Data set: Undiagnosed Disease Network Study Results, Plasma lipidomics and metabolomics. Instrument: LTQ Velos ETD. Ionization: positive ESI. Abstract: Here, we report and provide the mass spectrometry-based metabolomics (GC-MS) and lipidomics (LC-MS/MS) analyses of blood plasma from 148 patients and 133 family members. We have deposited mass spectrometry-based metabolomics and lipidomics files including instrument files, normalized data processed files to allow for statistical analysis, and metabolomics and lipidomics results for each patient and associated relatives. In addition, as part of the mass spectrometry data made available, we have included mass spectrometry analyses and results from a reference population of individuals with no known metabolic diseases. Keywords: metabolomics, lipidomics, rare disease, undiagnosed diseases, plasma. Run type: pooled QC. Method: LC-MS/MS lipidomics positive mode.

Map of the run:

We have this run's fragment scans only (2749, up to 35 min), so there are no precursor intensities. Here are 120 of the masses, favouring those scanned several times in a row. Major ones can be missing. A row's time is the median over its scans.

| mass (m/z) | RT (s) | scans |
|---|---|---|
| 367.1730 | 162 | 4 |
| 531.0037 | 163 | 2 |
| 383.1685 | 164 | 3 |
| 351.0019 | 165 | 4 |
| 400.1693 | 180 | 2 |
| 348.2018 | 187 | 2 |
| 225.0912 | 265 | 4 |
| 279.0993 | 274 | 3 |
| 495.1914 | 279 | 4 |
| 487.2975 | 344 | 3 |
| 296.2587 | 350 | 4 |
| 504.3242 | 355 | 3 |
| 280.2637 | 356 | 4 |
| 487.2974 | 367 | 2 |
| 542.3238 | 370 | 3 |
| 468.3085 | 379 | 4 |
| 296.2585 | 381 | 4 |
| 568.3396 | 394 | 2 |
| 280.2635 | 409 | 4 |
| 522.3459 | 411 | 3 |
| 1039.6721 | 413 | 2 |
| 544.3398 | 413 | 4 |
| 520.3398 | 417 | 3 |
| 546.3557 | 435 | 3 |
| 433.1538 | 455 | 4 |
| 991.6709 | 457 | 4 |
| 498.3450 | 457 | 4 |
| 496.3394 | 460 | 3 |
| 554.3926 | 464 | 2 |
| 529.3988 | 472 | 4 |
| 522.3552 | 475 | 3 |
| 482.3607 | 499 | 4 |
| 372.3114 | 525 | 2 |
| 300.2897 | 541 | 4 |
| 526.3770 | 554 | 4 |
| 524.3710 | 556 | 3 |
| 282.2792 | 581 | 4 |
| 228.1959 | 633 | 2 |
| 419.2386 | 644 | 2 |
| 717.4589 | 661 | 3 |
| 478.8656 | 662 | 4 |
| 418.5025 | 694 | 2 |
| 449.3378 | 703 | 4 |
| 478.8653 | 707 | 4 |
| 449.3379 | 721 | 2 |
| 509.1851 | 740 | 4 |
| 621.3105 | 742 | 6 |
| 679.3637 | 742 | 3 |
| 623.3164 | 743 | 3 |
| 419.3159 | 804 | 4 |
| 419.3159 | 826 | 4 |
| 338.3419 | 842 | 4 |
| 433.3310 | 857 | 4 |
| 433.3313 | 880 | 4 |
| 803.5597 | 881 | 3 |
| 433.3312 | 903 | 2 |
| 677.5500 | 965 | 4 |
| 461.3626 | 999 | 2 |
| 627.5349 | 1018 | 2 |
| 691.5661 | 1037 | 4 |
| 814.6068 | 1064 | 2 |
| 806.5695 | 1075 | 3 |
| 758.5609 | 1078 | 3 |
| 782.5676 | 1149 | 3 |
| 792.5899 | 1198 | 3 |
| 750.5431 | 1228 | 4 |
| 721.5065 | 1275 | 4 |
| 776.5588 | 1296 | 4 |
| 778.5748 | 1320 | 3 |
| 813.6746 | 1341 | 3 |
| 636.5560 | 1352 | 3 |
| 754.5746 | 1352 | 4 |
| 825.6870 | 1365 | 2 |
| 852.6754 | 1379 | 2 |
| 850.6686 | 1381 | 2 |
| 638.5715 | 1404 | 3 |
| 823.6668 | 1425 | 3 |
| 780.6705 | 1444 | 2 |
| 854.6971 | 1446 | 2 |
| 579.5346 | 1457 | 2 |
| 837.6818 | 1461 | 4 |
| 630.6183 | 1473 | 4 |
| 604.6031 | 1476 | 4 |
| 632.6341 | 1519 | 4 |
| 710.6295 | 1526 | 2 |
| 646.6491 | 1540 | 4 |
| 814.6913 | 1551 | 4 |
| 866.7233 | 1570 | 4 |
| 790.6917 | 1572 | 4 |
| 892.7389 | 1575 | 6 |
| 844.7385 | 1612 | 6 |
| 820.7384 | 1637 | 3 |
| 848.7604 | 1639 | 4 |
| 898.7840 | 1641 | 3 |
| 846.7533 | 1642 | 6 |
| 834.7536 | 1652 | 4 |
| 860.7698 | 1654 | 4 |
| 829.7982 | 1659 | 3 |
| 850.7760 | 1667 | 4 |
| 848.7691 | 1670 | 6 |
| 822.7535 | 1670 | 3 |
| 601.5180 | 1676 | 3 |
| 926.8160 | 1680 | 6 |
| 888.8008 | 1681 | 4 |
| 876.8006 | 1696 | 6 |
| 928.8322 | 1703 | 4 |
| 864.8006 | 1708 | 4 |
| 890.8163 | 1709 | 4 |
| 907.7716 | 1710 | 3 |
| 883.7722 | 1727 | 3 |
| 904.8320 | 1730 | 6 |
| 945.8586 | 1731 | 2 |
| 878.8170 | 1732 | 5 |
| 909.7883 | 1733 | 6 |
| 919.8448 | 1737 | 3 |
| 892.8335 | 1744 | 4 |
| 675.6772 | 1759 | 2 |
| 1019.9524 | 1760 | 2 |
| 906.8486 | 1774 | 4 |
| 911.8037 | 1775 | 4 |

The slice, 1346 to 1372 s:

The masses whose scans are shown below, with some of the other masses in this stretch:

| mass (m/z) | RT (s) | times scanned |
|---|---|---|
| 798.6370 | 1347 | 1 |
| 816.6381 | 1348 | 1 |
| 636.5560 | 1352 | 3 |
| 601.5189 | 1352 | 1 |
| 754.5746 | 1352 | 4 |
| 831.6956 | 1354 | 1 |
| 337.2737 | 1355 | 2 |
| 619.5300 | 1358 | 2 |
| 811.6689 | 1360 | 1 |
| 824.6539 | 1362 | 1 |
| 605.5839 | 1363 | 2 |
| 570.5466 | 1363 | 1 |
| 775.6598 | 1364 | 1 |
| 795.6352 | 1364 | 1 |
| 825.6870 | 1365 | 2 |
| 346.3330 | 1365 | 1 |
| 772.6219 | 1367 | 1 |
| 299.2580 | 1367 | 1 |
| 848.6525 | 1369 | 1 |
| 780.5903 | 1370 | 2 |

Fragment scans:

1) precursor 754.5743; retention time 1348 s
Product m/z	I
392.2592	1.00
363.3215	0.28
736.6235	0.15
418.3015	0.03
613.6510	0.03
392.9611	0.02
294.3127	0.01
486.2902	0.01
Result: Ion formula C43H81NO7P+; adduct and structure open. Likely class: Glycerophospholipids. A better scan would help confirm this.
Peak formulas, by exact mass: 392.2592 C26H34NO2+

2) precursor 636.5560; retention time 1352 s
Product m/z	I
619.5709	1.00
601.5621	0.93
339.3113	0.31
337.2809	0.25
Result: Reads as inorganic or metal-containing ion.

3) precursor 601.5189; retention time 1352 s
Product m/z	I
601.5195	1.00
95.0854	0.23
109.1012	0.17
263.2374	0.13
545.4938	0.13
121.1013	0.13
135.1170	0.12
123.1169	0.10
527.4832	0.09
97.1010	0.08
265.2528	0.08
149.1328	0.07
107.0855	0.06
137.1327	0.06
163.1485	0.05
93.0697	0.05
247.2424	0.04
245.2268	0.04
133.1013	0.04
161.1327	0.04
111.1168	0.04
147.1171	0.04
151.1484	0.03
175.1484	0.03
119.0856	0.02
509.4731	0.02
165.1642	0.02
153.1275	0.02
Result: Ion formula probably C39H69O4+.
Peak formulas, by exact mass: 93.0697 C7H9+; 95.0854 C7H11+; 97.1010 C7H13+; 107.0855 C8H11+; 109.1012 C8H13+; 111.1168 C8H15+; 119.0856 C9H11+; 121.1013 C9H13+; 123.1169 C9H15+; 133.1013 C10H13+; 135.1170 C10H15+; 137.1327 C10H17+; 147.1171 C11H15+; 149.1328 C11H17+; 151.1484 C11H19+; 153.1275 C10H17O+; 161.1327 C12H17+; 163.1485 C12H19+; 165.1642 C12H21+; 175.1484 C13H19+; 245.2268 C18H29+; 247.2424 C18H31+; 263.2374 C18H31O+; 265.2528 C18H33O+; 509.4731 C36H61O+; 527.4832 C36H63O2+; 545.4938 C36H65O3+; 601.5195 C39H69O4+ (precursor)

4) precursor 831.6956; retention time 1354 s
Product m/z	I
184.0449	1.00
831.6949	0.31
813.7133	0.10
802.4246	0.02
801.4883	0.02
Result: Ion formula probably C47H96N2O7P+. A better scan would help confirm this.

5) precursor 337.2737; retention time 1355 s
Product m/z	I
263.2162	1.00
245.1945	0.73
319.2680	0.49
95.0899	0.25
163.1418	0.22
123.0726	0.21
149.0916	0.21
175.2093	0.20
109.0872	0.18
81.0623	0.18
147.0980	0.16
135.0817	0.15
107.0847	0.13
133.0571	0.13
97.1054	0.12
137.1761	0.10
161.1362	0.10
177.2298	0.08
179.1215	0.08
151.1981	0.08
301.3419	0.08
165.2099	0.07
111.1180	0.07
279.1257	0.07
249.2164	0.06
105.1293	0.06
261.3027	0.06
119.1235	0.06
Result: Ion formula probably C21H37O3+.

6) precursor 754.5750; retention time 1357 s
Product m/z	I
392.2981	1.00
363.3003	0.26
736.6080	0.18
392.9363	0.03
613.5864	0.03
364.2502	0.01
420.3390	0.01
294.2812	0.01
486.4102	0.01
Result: Ion formula C43H81NO7P+; adduct and structure open. A better scan would help confirm this.

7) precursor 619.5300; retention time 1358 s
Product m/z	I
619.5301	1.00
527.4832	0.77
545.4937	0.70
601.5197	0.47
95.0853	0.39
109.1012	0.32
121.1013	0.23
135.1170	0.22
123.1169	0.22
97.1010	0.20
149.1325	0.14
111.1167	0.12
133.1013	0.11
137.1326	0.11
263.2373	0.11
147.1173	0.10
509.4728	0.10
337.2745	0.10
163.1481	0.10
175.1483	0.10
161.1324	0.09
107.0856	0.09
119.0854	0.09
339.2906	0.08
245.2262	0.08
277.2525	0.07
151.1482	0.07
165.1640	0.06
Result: C39H71O5+; most likely C39H70O5 as [M+H]+. No structure assigned.
Peak formulas, by exact mass: 95.0853 C7H11+; 97.1010 C7H13+; 107.0856 C8H11+; 109.1012 C8H13+; 111.1167 C8H15+; 119.0854 C9H11+; 121.1013 C9H13+; 123.1169 C9H15+; 133.1013 C10H13+; 135.1170 C10H15+; 137.1326 C10H17+; 147.1173 C11H15+; 149.1325 C11H17+; 151.1482 C11H19+; 161.1324 C12H17+; 163.1481 C12H19+; 165.1640 C12H21+; 175.1483 C13H19+; 245.2262 C18H29+; 263.2373 C18H31O+; 277.2525 C19H33O+; 337.2745 C21H37O3+; 339.2906 C21H39O3+; 509.4728 C36H61O+; 527.4832 C36H63O2+; 545.4937 C36H65O3+; 601.5197 C39H69O4+; 619.5301 C39H71O5+ (precursor)

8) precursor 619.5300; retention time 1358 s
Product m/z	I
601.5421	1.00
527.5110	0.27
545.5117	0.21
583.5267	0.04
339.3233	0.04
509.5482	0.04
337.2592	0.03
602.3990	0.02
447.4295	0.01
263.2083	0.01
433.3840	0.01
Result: Reads as inorganic or metal-containing ion.

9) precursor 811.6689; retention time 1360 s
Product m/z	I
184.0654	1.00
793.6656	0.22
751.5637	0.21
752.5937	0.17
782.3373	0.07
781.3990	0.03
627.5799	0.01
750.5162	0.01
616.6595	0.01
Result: Likely the lipid SM 42:3;O2 (C47H91N2O6P, [M+H]+). A better scan would help confirm this.
Peak formulas, by exact mass: 752.5937 C44H83NO6P+

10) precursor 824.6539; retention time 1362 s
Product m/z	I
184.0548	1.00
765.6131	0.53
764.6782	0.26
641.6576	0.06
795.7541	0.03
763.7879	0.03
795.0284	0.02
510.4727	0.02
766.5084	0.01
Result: Ion formula C48H91NO7P+; adduct and structure open. A better scan would help confirm this. Some main peaks are unassigned, so the spectrum may be mixed.

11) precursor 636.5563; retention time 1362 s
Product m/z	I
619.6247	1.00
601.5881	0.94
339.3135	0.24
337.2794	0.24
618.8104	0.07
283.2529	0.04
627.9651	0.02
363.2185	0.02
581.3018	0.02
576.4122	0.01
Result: Reads as inorganic or metal-containing ion.

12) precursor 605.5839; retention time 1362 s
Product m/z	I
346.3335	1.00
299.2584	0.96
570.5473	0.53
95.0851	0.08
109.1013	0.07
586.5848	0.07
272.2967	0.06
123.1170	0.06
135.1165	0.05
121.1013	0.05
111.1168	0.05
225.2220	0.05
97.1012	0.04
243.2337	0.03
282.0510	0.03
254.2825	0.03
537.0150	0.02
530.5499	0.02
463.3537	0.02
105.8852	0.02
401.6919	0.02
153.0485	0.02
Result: Losses from the precursor: H2O + NH3 to 570.5473. Low-mass fragments fit 135.1165 C10H15+, 123.1170 C9H15+, 121.1013 C9H13+, 109.1013 C8H13+, 95.0851 C7H11+. Formula: undetermined. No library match.

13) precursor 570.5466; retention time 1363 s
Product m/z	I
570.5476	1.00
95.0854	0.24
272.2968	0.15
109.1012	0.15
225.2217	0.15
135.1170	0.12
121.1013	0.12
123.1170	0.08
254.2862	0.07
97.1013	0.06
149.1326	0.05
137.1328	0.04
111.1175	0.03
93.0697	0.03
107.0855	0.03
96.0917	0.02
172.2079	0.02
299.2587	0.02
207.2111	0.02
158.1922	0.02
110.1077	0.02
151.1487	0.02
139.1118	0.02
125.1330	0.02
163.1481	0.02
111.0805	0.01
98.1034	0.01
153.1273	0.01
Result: Ion formula probably C35H72NO4+. A better scan would help confirm this.
Peak formulas, by exact mass: 93.0697 C7H9+; 95.0854 C7H11+; 97.1013 C7H13+; 107.0855 C8H11+; 109.1012 C8H13+; 111.0805 C7H11O+; 111.1175 C8H15+; 121.1013 C9H13+; 123.1170 C9H15+; 125.1330 C9H17+; 135.1170 C10H15+; 137.1328 C10H17+; 139.1118 C9H15O+; 149.1326 C11H17+; 151.1487 C11H19+; 153.1273 C10H17O+; 163.1481 C12H19+; 207.2111 C15H27+; 225.2217 C15H29O+; 299.2587 C18H35O3+; 570.5476 C35H72NO4+ (precursor)

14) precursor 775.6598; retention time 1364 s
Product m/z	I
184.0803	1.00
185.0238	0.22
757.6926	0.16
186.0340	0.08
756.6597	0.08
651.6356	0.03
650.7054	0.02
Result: Ion formula probably C44H90N2O6P+. The selected precursor is its M+2 isotope peak.

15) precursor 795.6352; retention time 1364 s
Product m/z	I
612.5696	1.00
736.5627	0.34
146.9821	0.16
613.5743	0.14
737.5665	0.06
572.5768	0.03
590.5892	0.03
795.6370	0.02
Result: C44H89N2NaO6P+; most likely C44H89N2O6P as [M+Na]+. No structure assigned. Likely class: Sphingolipids.
Peak formulas, by exact mass: 146.9821 C2H5NaO4P+; 736.5627 C41H80NNaO6P+; 795.6370 C44H89N2NaO6P+ (precursor)

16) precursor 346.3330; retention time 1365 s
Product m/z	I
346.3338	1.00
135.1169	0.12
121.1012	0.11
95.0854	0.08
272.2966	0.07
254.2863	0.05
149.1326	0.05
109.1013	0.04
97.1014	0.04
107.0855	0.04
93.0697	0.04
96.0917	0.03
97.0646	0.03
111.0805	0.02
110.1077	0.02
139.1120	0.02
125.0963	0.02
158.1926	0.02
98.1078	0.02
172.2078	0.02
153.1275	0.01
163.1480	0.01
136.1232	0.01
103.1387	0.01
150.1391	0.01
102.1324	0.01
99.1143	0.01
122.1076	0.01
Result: Low-mass fragments fit 139.1120 C9H15O+, 135.1169 C10H15+, 125.0963 C8H13O+, 121.1012 C9H13+, 111.0805 C7H11O+, 109.1013 C8H13+, 107.0855 C8H11+, 97.1014 C7H13+, 95.0854 C7H11+, 93.0697 C7H9+. Formula candidates: C20H44NO3+ 0.15. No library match.

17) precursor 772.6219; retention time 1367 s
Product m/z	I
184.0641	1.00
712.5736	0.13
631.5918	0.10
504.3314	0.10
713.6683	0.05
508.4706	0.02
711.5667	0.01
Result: Ion formula probably C44H87NO7P+. A better scan would help confirm this.

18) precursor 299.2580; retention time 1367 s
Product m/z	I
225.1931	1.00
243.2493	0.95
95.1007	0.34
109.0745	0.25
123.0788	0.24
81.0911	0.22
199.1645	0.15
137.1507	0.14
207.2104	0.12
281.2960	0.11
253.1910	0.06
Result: Ion formula probably C18H35O3+.

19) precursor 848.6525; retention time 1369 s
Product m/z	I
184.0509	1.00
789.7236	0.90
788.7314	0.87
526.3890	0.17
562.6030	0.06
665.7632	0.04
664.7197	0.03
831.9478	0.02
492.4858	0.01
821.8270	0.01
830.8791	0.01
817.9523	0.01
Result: Ion formula C50H91NO7P+; adduct and structure open. A better scan would help confirm this.

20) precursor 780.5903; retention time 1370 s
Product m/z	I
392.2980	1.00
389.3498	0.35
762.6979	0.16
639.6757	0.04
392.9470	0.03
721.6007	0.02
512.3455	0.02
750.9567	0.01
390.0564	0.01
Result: Ion formula C45H83NO7P+; adduct and structure open. A better scan would help confirm this.

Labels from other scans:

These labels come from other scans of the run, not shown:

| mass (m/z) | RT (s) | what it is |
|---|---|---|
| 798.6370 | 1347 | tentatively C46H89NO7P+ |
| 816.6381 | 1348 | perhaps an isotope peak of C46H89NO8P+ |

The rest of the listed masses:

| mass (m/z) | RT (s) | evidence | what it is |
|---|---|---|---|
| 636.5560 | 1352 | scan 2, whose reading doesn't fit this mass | unknown |
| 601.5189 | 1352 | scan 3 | tentatively C39H69O4+ |
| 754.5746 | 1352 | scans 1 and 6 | probably C43H81NO7P+ |
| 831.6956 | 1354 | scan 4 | tentatively C47H96N2O7P+ |
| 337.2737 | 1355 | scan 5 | tentatively C21H37O3+ |
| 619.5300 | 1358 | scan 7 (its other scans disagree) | probably C39H70O5 [M+H]+ |
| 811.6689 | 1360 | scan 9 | likely SM 42:3;O2, C47H91N2O6P [M+H]+ |
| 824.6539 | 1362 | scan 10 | probably C48H91NO7P+ (the spectrum may be mixed) |
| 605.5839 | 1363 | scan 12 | unknown |
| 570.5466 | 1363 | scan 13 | tentatively C35H72NO4+ |
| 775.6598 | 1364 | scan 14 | perhaps an isotope peak of C44H90N2O6P+ |
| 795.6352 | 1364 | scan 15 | probably C44H89N2O6P [M+Na]+ |
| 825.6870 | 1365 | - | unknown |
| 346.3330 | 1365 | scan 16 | unknown |
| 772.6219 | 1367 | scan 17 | tentatively C44H87NO7P+ |
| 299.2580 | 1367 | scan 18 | tentatively C18H35O3+ |
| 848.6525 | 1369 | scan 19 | probably C50H91NO7P+ |
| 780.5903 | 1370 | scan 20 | probably C45H83NO7P+ |